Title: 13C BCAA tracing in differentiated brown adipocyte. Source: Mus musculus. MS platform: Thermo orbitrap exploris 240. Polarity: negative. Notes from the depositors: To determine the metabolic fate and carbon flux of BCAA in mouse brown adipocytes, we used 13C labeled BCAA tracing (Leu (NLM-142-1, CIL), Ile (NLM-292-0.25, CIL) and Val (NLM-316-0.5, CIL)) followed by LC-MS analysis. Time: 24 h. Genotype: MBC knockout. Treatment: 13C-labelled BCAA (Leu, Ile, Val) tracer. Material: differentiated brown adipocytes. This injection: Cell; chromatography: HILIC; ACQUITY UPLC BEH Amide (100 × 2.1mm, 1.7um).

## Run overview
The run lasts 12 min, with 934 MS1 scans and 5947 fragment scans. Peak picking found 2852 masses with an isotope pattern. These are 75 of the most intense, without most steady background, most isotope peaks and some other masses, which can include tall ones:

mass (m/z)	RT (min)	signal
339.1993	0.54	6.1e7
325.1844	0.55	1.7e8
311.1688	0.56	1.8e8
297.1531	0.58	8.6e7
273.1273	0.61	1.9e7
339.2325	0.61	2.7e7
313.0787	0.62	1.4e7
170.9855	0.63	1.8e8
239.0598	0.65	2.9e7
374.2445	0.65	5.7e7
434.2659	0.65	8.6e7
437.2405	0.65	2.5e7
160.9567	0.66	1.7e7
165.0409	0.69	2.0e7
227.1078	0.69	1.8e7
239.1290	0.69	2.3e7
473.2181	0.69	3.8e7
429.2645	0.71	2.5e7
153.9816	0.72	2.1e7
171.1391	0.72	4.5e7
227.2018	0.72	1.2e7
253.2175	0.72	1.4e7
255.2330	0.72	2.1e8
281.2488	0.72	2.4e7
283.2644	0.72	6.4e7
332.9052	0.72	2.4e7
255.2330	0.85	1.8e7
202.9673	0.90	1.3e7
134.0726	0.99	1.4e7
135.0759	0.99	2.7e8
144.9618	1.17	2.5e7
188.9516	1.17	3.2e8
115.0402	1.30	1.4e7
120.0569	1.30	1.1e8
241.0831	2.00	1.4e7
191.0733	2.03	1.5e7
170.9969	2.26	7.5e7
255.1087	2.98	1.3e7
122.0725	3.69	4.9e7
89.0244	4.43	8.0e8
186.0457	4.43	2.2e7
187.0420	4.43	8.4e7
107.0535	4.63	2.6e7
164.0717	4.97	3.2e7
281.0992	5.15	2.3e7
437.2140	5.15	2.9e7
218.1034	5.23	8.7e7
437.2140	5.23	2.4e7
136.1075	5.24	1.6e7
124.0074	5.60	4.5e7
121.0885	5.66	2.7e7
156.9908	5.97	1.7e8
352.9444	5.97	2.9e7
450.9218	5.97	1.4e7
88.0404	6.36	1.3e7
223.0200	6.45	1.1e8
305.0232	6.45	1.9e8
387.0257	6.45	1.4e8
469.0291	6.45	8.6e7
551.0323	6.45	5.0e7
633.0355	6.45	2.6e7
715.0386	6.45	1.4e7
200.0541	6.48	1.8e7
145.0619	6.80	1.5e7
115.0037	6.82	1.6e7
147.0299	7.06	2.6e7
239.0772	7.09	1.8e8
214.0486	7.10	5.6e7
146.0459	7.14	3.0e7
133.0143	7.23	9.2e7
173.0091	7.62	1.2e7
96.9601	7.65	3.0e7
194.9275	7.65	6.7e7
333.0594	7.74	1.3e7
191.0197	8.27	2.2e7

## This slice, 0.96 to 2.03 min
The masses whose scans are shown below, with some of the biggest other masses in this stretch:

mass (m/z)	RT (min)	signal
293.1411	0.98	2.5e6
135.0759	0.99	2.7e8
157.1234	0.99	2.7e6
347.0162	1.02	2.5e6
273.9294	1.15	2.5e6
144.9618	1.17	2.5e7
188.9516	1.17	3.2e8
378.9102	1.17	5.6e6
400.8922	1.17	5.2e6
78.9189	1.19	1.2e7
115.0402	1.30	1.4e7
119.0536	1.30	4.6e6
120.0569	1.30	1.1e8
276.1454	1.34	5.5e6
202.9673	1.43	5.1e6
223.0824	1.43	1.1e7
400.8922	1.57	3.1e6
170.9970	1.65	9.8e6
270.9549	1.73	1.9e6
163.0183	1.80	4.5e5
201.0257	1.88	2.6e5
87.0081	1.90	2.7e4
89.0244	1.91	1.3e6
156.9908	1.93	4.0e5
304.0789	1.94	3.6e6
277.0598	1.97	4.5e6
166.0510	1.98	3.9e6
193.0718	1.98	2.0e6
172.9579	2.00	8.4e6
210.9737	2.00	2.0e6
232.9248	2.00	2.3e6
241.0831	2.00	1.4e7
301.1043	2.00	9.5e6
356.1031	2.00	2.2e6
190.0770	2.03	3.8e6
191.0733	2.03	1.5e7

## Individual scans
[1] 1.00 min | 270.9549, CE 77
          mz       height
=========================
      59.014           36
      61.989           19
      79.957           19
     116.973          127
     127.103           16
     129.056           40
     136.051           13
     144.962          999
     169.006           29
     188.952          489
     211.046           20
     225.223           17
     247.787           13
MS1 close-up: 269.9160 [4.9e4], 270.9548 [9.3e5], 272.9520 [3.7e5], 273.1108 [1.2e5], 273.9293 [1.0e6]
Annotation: Reads as inorganic or metal-containing ion. Confidence 0.80.

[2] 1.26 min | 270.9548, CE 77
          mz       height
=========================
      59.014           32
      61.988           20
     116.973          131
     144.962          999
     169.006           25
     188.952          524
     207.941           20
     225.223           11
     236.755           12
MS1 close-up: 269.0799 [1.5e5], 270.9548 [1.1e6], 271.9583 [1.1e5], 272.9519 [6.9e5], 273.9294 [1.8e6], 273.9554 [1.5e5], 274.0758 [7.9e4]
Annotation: Reads as inorganic or metal-containing ion. Confidence 0.80.

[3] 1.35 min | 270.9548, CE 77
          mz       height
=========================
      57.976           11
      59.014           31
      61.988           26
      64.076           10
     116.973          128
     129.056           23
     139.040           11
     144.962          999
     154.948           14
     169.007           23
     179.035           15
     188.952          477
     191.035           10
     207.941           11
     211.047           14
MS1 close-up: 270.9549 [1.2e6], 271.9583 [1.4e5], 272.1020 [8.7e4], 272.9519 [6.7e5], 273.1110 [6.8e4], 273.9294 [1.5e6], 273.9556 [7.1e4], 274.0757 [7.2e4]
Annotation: Reads as inorganic or metal-containing ion. Confidence 0.80.

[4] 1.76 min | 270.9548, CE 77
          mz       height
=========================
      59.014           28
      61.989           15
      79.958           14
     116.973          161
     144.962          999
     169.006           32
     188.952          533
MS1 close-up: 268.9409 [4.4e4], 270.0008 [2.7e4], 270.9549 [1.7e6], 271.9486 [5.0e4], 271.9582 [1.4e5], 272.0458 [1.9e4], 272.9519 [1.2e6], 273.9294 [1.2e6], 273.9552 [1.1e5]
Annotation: Reads as inorganic or metal-containing ion. Confidence 0.80.

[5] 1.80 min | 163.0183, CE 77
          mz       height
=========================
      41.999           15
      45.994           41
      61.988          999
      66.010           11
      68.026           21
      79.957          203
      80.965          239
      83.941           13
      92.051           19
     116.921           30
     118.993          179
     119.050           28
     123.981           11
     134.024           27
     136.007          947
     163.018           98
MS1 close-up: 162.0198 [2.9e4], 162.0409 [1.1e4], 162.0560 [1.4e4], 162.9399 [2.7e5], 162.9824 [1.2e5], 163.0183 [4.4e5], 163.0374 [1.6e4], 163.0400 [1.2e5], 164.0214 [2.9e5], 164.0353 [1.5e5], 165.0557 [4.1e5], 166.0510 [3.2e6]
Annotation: Mass differences fit HCN to 136.007. Formula: undetermined. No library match. The spectrum may be mixed.

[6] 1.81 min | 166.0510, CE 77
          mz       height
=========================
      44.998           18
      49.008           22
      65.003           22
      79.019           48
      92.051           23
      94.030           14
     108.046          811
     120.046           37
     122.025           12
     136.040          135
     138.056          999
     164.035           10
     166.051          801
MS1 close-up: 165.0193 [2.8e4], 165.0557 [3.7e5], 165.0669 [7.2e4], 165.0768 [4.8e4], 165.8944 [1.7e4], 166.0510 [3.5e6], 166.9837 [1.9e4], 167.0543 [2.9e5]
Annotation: Pyridoxal, C8H9NO3, [M-H]-, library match (level 2). SMILES c1(O)c(C)ncc(CO)c1C=O

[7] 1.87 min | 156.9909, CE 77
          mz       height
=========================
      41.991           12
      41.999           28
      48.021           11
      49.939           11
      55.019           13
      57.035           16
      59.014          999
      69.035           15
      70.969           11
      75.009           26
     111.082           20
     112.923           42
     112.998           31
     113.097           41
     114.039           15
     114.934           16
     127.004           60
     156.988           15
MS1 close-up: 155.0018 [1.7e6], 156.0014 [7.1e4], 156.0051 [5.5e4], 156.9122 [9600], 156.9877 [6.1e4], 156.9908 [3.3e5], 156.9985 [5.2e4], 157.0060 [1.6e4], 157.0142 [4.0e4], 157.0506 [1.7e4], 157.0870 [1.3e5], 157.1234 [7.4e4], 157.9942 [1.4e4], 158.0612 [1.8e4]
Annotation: Mass differences fit H3PO4 to 59.014. Small ions: 59.014 C2H3O2-. Formula: undetermined. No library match. The spectrum may be mixed.

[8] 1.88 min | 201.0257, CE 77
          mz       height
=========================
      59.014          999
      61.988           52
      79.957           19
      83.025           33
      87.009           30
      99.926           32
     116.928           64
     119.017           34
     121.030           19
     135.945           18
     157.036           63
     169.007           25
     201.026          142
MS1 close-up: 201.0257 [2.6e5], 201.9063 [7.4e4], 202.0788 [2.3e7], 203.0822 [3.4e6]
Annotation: Formula: undetermined. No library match.

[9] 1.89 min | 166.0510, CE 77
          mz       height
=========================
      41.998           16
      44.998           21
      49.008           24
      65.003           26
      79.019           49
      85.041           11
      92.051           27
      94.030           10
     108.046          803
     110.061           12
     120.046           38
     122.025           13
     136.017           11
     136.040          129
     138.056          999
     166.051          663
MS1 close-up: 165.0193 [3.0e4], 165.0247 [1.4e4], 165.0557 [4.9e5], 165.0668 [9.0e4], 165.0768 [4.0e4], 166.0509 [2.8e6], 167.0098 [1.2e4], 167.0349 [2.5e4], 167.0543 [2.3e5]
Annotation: Level 2: Pyridoxal | C8H9NO3 | [M-H]- | C(O)c1cnc(C)c(O)c1C=O A positional isomer or stereoisomer could give the same spectrum.

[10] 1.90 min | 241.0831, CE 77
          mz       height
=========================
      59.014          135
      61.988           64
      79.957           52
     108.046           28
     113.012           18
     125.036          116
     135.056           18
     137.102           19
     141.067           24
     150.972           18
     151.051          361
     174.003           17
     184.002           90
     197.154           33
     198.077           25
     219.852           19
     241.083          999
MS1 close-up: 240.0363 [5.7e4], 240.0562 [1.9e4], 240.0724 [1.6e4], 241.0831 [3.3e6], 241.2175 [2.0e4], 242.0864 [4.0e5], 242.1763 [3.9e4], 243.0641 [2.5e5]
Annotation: Ion formula C10H13N2O5-; adduct and structure open. Confidence 1.00.

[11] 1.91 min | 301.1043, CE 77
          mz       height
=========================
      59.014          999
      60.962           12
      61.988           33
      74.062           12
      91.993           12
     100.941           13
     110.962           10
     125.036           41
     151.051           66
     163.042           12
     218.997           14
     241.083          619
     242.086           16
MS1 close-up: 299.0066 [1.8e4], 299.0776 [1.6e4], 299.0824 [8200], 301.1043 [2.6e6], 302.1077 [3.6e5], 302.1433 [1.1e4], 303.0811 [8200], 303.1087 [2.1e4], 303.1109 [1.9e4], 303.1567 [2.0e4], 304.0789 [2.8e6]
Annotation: Elutes with scan 10, and together they fit one molecule, C10H14N2O5, as [M-H]- there and [M+CH3COO]- here. That would make the ion C12H17N2O7-.

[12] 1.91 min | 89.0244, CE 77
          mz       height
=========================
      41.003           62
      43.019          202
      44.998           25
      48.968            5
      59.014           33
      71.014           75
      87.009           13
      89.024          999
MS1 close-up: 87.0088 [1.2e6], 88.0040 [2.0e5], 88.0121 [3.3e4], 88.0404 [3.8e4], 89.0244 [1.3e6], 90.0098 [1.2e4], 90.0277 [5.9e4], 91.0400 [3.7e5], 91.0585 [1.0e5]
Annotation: Ion formula C3H5O3-; adduct and structure open. Confidence 1.00.

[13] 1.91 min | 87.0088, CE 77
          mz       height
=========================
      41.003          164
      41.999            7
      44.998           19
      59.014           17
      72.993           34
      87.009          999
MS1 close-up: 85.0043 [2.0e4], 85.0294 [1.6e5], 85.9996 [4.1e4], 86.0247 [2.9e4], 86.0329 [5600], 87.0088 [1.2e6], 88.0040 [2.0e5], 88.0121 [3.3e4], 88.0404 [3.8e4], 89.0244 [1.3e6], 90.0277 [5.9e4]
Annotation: Ion formula C3H3O3-; adduct and structure open. Confidence 1.00.

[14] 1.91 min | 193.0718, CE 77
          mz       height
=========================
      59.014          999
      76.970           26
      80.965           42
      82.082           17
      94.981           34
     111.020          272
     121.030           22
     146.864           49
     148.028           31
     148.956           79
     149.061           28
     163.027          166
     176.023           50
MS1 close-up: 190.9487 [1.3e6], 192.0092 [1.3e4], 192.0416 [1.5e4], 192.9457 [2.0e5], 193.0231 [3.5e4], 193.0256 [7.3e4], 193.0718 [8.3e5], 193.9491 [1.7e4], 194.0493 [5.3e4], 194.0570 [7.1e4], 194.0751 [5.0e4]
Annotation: Ion formula C7H13O6-; adduct and structure open. Confidence 0.99.

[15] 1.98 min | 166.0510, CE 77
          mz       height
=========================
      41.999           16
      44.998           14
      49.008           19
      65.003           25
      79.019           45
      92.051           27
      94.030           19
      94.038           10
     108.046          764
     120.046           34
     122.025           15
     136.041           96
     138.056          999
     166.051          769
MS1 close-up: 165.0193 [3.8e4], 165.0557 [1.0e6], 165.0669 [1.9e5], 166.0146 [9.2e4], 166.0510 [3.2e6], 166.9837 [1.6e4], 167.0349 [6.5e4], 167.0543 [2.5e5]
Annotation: C8H9NO3, seen as [M-H]-. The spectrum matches Pyridoxal, Cc1ncc(CO)c(C=O)c1O (MSI level 2). Regioisomers cannot be ruled out by MS2.

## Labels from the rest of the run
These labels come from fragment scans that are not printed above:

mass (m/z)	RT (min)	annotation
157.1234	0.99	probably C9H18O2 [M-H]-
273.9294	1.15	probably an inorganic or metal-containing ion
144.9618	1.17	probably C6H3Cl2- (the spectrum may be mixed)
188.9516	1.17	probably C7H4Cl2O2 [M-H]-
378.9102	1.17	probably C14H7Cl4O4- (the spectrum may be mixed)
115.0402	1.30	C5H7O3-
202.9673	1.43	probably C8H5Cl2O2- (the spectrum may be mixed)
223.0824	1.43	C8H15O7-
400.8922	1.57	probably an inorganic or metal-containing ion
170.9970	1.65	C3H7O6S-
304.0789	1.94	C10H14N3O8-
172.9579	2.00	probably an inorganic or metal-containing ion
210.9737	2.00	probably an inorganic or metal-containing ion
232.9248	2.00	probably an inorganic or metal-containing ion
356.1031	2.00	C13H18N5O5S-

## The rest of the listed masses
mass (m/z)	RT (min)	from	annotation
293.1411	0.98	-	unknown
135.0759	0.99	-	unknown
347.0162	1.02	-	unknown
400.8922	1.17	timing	probably [2M+Na-2H]- of the molecule that gives 188.9516 (C7H4Cl2O2)
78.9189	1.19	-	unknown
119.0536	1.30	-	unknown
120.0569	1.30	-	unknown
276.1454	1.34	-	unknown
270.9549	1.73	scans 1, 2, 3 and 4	probably an inorganic or metal-containing ion
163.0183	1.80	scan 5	unknown
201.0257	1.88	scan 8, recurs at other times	unknown (perhaps background, or a peak's tail)
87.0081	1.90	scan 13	C3H3O3-
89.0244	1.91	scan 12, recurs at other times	C3H5O3- (perhaps background, or a peak's tail)
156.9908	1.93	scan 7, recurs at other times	unknown (perhaps background, or a peak's tail)
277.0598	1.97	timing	probably [M+Cl]- of the molecule that gives 241.0831 (C10H14N2O5)
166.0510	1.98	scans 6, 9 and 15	putatively Pyridoxal, C8H9NO3 [M-H]-
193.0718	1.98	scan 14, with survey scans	probably an isotope peak of 191.0733, and not the ion that its scan alone suggests
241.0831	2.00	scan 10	C10H13N2O5-, which with 301.1043 and 277.0598 fits [M-H]- of C10H14N2O5
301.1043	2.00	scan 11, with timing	probably [M+CH3COO]- of the molecule that gives 241.0831 (C10H14N2O5)
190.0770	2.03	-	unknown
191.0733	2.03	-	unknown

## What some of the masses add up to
- At 1.17 min, 2 masses probably come from one molecule, C7H4Cl2O2: 188.9516 [M-H]- and 400.8922 [2M+Na-2H]-.
- At 2.00 min, 3 masses probably come from one molecule, C10H14N2O5: 241.0831 [M-H]-, 301.1043 [M+CH3COO]- and 277.0598 [M+Cl]-.